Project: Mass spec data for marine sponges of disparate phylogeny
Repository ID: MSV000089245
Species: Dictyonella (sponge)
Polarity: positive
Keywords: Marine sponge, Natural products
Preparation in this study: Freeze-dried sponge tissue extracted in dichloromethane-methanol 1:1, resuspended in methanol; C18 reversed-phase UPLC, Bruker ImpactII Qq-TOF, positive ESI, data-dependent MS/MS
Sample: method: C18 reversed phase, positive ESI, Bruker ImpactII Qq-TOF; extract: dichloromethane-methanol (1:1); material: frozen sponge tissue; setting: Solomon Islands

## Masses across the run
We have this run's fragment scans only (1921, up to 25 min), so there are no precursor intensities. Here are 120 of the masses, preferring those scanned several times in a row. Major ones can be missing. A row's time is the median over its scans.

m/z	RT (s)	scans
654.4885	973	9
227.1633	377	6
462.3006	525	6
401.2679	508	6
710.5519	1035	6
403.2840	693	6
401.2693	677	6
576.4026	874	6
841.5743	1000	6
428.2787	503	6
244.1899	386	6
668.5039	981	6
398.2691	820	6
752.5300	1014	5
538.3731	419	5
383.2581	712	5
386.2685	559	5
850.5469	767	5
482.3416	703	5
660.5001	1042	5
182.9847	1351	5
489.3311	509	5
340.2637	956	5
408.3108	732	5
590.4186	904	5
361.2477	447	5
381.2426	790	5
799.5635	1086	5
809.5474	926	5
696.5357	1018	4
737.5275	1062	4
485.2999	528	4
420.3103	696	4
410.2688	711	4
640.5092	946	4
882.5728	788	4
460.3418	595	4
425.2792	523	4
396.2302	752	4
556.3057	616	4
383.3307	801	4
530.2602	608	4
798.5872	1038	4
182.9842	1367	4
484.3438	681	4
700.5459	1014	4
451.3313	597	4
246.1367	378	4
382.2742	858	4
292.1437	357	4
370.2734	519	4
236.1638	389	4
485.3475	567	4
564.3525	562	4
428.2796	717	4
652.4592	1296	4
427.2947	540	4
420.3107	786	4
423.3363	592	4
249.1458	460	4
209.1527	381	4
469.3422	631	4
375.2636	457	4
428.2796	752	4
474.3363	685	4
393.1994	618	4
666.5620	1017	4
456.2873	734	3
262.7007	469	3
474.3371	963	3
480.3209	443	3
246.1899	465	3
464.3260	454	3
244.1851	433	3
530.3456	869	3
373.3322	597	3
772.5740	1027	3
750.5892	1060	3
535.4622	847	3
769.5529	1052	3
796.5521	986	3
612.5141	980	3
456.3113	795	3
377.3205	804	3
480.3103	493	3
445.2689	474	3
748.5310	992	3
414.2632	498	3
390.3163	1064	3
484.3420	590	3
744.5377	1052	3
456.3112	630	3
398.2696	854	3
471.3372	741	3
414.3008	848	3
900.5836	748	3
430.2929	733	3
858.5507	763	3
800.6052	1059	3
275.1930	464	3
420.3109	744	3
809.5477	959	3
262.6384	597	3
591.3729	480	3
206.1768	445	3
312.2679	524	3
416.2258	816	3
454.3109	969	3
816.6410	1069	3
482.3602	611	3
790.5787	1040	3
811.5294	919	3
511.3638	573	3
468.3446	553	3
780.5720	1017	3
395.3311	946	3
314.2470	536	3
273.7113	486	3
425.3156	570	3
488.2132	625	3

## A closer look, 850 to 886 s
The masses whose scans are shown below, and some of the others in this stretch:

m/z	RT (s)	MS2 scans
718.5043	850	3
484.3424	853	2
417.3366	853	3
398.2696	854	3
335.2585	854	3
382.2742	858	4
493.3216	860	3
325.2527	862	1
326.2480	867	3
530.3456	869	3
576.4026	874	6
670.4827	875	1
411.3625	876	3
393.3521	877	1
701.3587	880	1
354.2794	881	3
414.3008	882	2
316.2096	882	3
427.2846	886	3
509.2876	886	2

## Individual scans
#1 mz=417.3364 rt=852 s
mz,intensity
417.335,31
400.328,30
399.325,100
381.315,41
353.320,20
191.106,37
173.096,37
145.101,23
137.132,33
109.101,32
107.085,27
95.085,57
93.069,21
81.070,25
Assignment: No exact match. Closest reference: Deoxycholic acid, CC(CCC(=O)O)C1CCC2C3CCC4CC(O)CCC4(C)C3CC(O)C12C ([M+H-H2O]+ 375.2894), shifted by +42.0470 (+C3H6). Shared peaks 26, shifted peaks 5. That gives C27H45O3+. Treat the relationship as a lead only.
Peaks: 417.335 = precursor | 399.325 = C27H43O2+ | 381.315 = C27H41O+ | 353.320 = C26H41+ | 145.101 = C11H13+ | 109.101 = C8H13+ | 107.085 = C8H11+ | 95.085 = C7H11+ | 93.069 = C7H9+ | 81.070 = C6H9+

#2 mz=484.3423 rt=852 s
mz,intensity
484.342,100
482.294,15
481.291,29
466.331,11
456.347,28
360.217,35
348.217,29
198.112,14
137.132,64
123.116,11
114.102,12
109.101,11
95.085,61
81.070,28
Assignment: C30H46NO4+; most likely C30H45NO4 as [M+H]+. No structure assigned.
Peaks: 484.342 = precursor | 466.331 = C30H44NO3+ | 456.347 = C29H46NO3+ | 360.217 = C21H30NO4+ | 348.217 = C20H30NO4+ | 198.112 = C10H16NO3+ | 109.101 = C8H13+ | 95.085 = C7H11+ | 81.070 = C6H9+

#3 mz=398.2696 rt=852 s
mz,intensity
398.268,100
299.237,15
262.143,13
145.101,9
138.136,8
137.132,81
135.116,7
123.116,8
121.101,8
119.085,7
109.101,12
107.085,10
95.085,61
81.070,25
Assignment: C25H36NO3+; most likely C25H35NO3 as [M+H]+. No structure assigned. Likely class: Prenol lipids.
Peaks: 398.268 = precursor | 299.237 = C21H31O+ | 262.143 = C15H20NO3+ | 145.101 = C11H13+ | 135.116 = C10H15+ | 119.085 = C9H11+ | 109.101 = C8H13+ | 107.085 = C8H11+ | 95.085 = C7H11+ | 81.070 = C6H9+

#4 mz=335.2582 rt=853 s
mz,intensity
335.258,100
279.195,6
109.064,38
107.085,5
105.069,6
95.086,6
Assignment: C21H35O3+; most likely C21H34O3 as [M+H]+. No structure assigned.
Peaks: 335.258 = precursor | 279.195 = C17H27O3+ | 109.064 = C7H9O+ | 107.085 = C8H11+ | 105.069 = C8H9+ | 95.086 = C7H11+

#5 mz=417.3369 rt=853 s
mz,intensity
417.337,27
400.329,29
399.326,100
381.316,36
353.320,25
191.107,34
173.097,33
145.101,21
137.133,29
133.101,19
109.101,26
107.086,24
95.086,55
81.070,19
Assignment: Composition C27H45O3+; not identified further. Likely class: Steroids and steroid derivatives.
Ranked candidates for C27H44O3 [M+H]+: 22% CC(C)CCCC(C)C1CCC2C3CC(=O)C4=CC(O)C(O)CC4(C)C3CCC12C | 4% CC(C)CCCC(C)C1CCC2C3CCC4C(=O)C(=O)C(O)CC4(C)C3CCC12C | 74% something else
Peaks: 417.337 = precursor | 399.326 = C27H43O2+ | 381.316 = C27H41O+ | 353.320 = C26H41+ | 191.107 = C12H15O2+ | 173.097 = C12H13O+ | 145.101 = C11H13+ | 133.101 = C10H13+ | 109.101 = C8H13+ | 107.086 = C8H11+ | 95.086 = C7H11+ | 81.070 = C6H9+

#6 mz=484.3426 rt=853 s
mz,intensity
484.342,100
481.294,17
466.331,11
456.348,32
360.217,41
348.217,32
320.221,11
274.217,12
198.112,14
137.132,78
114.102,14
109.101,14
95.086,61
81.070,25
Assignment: C30H46NO4+; most likely C30H45NO4 as [M+H]+. No structure assigned.
Peaks: 484.342 = precursor | 466.331 = C30H44NO3+ | 456.348 = C29H46NO3+ | 360.217 = C21H30NO4+ | 348.217 = C20H30NO4+ | 320.221 = C19H30NO3+ | 274.217 = C18H28NO+ | 198.112 = C10H16NO3+ | 109.101 = C8H13+ | 95.086 = C7H11+ | 81.070 = C6H9+

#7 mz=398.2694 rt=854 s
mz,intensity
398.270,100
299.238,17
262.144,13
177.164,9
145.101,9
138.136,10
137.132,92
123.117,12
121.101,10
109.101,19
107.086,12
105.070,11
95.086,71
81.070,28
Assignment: C25H36NO3+; most likely C25H35NO3 as [M+H]+. No structure assigned. Likely class: Prenol lipids.
Peaks: 398.270 = precursor | 299.238 = C21H31O+ | 262.144 = C15H20NO3+ | 177.164 = C13H21+ | 145.101 = C11H13+ | 109.101 = C8H13+ | 107.086 = C8H11+ | 105.070 = C8H9+ | 95.086 = C7H11+ | 81.070 = C6H9+

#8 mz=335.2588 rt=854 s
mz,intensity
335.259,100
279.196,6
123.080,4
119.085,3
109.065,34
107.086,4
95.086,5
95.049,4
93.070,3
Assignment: Composition C21H35O3+; not identified further.
Peaks: 335.259 = precursor | 279.196 = C17H27O3+ | 123.080 = C8H11O+ | 119.085 = C9H11+ | 109.065 = C7H9O+ | 107.086 = C8H11+ | 95.086 = C7H11+ | 95.049 = C6H7O+ | 93.070 = C7H9+

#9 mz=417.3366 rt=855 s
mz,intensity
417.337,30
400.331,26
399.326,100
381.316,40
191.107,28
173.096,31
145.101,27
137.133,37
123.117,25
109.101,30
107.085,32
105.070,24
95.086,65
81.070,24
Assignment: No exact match. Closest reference: cholestan-6-oxo-3,5-diol (LMST01010126), CC(C)CCCC(C)C1CCC2C3CC(=O)C4(O)CC(O)CCC4(C)C3CCC12C ([M+H-H2O]+ 401.3414), shifted by +15.9949 (+O). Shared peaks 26, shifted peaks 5. That gives C27H45O3+. The scaffold is a hypothesis.
Peaks: 417.337 = precursor | 399.326 = C27H43O2+ | 381.316 = C27H41O+ | 191.107 = C12H15O2+ | 173.096 = C12H13O+ | 145.101 = C11H13+ | 109.101 = C8H13+ | 107.085 = C8H11+ | 105.070 = C8H9+ | 95.086 = C7H11+ | 81.070 = C6H9+

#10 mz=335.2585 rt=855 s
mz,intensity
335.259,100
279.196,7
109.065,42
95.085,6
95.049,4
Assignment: C21H35O3+; most likely C21H34O3 as [M+H]+. No structure assigned.
Peaks: 335.259 = precursor | 279.196 = C17H27O3+ | 109.065 = C7H9O+ | 95.085 = C7H11+ | 95.049 = C6H7O+

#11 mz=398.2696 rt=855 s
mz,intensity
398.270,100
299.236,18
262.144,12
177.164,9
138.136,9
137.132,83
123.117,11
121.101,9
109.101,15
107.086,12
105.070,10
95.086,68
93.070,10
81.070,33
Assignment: C25H36NO3+; most likely C25H35NO3 as [M+H]+. No structure assigned. Likely class: Prenol lipids.
Peaks: 398.270 = precursor | 299.236 = C21H31O+ | 262.144 = C15H20NO3+ | 177.164 = C13H21+ | 109.101 = C8H13+ | 107.086 = C8H11+ | 105.070 = C8H9+ | 95.086 = C7H11+ | 93.070 = C7H9+ | 81.070 = C6H9+

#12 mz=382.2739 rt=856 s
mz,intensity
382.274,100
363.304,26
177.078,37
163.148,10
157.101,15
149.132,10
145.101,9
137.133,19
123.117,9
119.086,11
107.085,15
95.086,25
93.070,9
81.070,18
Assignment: Best ion formula, uncertain: C25H36NO2+.
Peaks: 382.274 = precursor | 163.148 = C12H19+ | 157.101 = C12H13+ | 149.132 = C11H17+ | 145.101 = C11H13+ | 119.086 = C9H11+ | 107.085 = C8H11+ | 95.086 = C7H11+ | 93.070 = C7H9+ | 81.070 = C6H9+

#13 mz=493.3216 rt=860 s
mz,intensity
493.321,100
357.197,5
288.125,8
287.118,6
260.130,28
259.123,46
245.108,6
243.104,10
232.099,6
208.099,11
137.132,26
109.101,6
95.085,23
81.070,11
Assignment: Small ions: 109.101 C8H13+, 95.085 C7H11+, 81.070 C6H9+. No confident formula. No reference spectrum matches.

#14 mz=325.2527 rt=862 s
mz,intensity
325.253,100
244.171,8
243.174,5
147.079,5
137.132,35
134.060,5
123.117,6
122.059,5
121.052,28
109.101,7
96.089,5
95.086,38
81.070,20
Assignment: Small ions: 109.101 C8H13+, 95.086 C7H11+, 81.070 C6H9+. No confident formula. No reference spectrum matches.

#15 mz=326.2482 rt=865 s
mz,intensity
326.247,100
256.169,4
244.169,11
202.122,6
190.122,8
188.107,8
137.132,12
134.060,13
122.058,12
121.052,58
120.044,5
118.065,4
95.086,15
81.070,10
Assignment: C22H32NO+; most likely C22H31NO as [M+H]+. No structure assigned.
Ranked candidates for C22H31NO [M+H]+: 18% 4-(3,7,11-trimethyldodeca-2,6,10-trienylamino)benzaldehyde, CC(C)=CCCC(C)=CCCC(C)=CCNc1ccc(C=O)cc1 | 4% CC(C)=CCCC(C)=CCCC(C)=CCNc1cccc(C=O)c1 | 78% something else
Peaks: 326.247 = precursor | 256.169 = C17H22NO+ | 244.169 = C16H22NO+ | 202.122 = C13H16NO+ | 190.122 = C12H16NO+ | 188.107 = C12H14NO+ | 134.060 = C8H8NO+ | 120.044 = C7H6NO+ | 118.065 = C8H8N+ | 95.086 = C7H11+ | 81.070 = C6H9+

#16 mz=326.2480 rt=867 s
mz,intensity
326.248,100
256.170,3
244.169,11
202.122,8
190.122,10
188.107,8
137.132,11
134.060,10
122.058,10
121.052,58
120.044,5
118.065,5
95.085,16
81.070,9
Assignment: C22H32NO+; most likely C22H31NO as [M+H]+. No structure assigned.
Ranked candidates for C22H31NO [M+H]+: 18% 4-(3,7,11-trimethyldodeca-2,6,10-trienylamino)benzaldehyde, CC(C)=CCCC(C)=CCCC(C)=CCNc1ccc(C=O)cc1 | 4% CC(C)=CCCC(C)=CCCC(C)=CCNc1cccc(C=O)c1 | 78% something else
Peaks: 326.248 = precursor | 256.170 = C17H22NO+ | 244.169 = C16H22NO+ | 202.122 = C13H16NO+ | 190.122 = C12H16NO+ | 188.107 = C12H14NO+ | 134.060 = C8H8NO+ | 120.044 = C7H6NO+ | 118.065 = C8H8N+ | 95.085 = C7H11+ | 81.070 = C6H9+

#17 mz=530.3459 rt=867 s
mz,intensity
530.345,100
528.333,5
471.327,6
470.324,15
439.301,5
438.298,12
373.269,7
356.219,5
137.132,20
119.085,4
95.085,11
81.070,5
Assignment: C29H49NNaO6+; most likely C29H49NO6 as [M+Na]+. No structure assigned.
Peaks: 530.345 = precursor | 470.324 = C27H45NNaO4+ | 373.269 = C22H38NaO3+ | 356.219 = C20H31NNaO3+ | 119.085 = C9H11+ | 95.085 = C7H11+ | 81.070 = C6H9+

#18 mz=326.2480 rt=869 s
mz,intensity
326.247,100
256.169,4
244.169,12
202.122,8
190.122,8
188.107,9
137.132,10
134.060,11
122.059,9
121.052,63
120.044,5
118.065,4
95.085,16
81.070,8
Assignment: C22H32NO+; most likely C22H31NO as [M+H]+. No structure assigned.
Ranked candidates for C22H31NO [M+H]+: 18% 4-(3,7,11-trimethyldodeca-2,6,10-trienylamino)benzaldehyde, CC(C)=CCCC(C)=CCCC(C)=CCNc1ccc(C=O)cc1 | 4% CC(C)=CCCC(C)=CCCC(C)=CCNc1cccc(C=O)c1 | 78% something else
Peaks: 326.247 = precursor | 256.169 = C17H22NO+ | 244.169 = C16H22NO+ | 202.122 = C13H16NO+ | 190.122 = C12H16NO+ | 188.107 = C12H14NO+ | 134.060 = C8H8NO+ | 122.059 = C7H8NO+ | 120.044 = C7H6NO+ | 118.065 = C8H8N+ | 95.085 = C7H11+ | 81.070 = C6H9+

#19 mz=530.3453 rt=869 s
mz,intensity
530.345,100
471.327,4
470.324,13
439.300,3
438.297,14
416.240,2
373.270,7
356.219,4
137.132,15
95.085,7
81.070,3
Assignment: C29H49NNaO6+; most likely C29H49NO6 as [M+Na]+. No structure assigned.
Peaks: 530.345 = precursor | 470.324 = C27H45NNaO4+ | 416.240 = C22H35NNaO5+ | 373.270 = C22H38NaO3+ | 356.219 = C20H31NNaO3+ | 95.085 = C7H11+ | 81.070 = C6H9+

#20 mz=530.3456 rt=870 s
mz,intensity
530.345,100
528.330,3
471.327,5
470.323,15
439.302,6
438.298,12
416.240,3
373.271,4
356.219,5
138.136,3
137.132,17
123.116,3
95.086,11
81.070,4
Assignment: C29H49NNaO6+; most likely C29H49NO6 as [M+Na]+. No structure assigned.
Peaks: 530.345 = precursor | 470.323 = C27H45NNaO4+ | 416.240 = C22H35NNaO5+ | 356.219 = C20H31NNaO3+ | 95.086 = C7H11+ | 81.070 = C6H9+

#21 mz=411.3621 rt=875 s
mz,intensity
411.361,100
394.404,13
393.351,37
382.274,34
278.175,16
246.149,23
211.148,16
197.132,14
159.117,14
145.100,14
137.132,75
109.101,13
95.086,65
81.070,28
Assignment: Composition C29H47O+; not identified further.
Peaks: 411.361 = precursor | 393.351 = C29H45+ | 211.148 = C16H19+ | 197.132 = C15H17+ | 159.117 = C12H15+ | 145.100 = C11H13+ | 109.101 = C8H13+ | 95.086 = C7H11+ | 81.070 = C6H9+

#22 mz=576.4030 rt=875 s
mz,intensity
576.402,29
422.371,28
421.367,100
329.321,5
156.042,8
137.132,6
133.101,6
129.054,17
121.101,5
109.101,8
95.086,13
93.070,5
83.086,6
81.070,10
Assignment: Best ion formula, uncertain: C30H59NO7P+.
Peaks: 576.402 = precursor | 421.367 = C27H49O3+ | 329.321 = C24H41+ | 156.042 = C3H11NO4P+ | 133.101 = C10H13+ | 129.054 = C6H9O3+ | 109.101 = C8H13+ | 95.086 = C7H11+ | 93.070 = C7H9+ | 83.086 = C6H11+ | 81.070 = C6H9+

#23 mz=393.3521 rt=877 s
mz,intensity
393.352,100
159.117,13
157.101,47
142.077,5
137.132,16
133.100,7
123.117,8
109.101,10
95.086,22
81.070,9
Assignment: Best ion formula, uncertain: C29H45+. This ion alone may not settle the call.
Peaks: 393.352 = precursor | 159.117 = C12H15+ | 157.101 = C12H13+ | 133.100 = C10H13+ | 109.101 = C8H13+ | 95.086 = C7H11+ | 81.070 = C6H9+

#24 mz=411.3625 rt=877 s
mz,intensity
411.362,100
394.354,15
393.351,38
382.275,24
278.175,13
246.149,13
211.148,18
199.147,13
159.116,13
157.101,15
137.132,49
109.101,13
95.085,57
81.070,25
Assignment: Best ion formula, uncertain: C29H47O+. Likely class: Steroids and steroid derivatives.
Peaks: 411.362 = precursor | 393.351 = C29H45+ | 211.148 = C16H19+ | 199.147 = C15H19+ | 159.116 = C12H15+ | 157.101 = C12H13+ | 109.101 = C8H13+ | 95.085 = C7H11+ | 81.070 = C6H9+

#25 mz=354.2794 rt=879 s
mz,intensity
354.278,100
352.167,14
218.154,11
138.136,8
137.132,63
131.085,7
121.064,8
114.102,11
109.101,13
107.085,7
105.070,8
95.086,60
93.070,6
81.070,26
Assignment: Best ion formula, uncertain: C24H36NO+.
Peaks: 354.278 = precursor | 218.154 = C14H20NO+ | 131.085 = C10H11+ | 121.064 = C8H9O+ | 109.101 = C8H13+ | 107.085 = C8H11+ | 105.070 = C8H9+ | 95.086 = C7H11+ | 93.070 = C7H9+ | 81.070 = C6H9+

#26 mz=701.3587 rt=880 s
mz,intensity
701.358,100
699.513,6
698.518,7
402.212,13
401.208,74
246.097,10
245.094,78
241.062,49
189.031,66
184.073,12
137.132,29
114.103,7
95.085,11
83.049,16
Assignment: Best ion formula, uncertain: C35H59O10P2+.
Peaks: 701.358 = precursor | 401.208 = C20H34O6P+ | 245.094 = C11H18O4P+ | 241.062 = C11H14O4P+ | 189.031 = C7H10O4P+ | 95.085 = C7H11+ | 83.049 = C5H7O+

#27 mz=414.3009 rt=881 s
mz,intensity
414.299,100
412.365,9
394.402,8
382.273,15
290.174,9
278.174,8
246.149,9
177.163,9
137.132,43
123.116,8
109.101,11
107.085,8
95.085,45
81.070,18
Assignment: Composition C26H40NO3+; not identified further.
Peaks: 414.299 = precursor | 382.273 = C25H36NO2+ | 290.174 = C17H24NO3+ | 278.174 = C16H24NO3+ | 246.149 = C15H20NO2+ | 177.163 = C13H21+ | 109.101 = C8H13+ | 107.085 = C8H11+ | 95.085 = C7H11+ | 81.070 = C6H9+

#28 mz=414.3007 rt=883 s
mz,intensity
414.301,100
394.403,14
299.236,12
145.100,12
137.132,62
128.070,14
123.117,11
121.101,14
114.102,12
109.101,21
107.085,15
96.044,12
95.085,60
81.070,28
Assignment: Composition C26H40NO3+; not identified further.
Peaks: 414.301 = precursor | 299.236 = C21H31O+ | 145.100 = C11H13+ | 128.070 = C6H10NO2+ | 109.101 = C8H13+ | 107.085 = C8H11+ | 96.044 = C5H6NO+ | 95.085 = C7H11+ | 81.070 = C6H9+

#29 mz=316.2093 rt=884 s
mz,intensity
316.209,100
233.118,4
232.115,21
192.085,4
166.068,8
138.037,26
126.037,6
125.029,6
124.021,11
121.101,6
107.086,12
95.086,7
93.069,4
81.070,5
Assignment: Best ion formula, uncertain: C20H30NS+.
Peaks: 316.209 = precursor | 232.115 = C14H18NS+ | 192.085 = C11H14NS+ | 166.068 = C9H12NS+ | 138.037 = C7H8NS+ | 126.037 = C6H8NS+ | 124.021 = C6H6NS+ | 107.086 = C8H11+ | 95.086 = C7H11+ | 93.069 = C7H9+ | 81.070 = C6H9+

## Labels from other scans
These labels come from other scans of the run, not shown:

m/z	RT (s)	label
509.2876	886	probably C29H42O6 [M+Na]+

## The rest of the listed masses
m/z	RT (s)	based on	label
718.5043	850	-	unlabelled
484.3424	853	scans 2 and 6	probably C30H45NO4 [M+H]+
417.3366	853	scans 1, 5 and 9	C27H45O3+
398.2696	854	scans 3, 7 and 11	probably C25H35NO3 [M+H]+
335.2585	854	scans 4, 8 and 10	probably C21H34O3 [M+H]+
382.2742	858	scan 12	tentatively C25H36NO2+
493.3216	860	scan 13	unlabelled
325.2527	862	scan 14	unlabelled
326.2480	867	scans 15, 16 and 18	probably C22H31NO [M+H]+
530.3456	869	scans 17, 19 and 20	probably C29H49NO6 [M+Na]+
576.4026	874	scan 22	tentatively C30H59NO7P+
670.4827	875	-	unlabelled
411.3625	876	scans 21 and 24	C29H47O+
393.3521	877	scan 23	tentatively C29H45+
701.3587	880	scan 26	tentatively C35H59O10P2+
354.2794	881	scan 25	tentatively C24H36NO+
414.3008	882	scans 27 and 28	C26H40NO3+
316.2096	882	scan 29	tentatively C20H30NS+
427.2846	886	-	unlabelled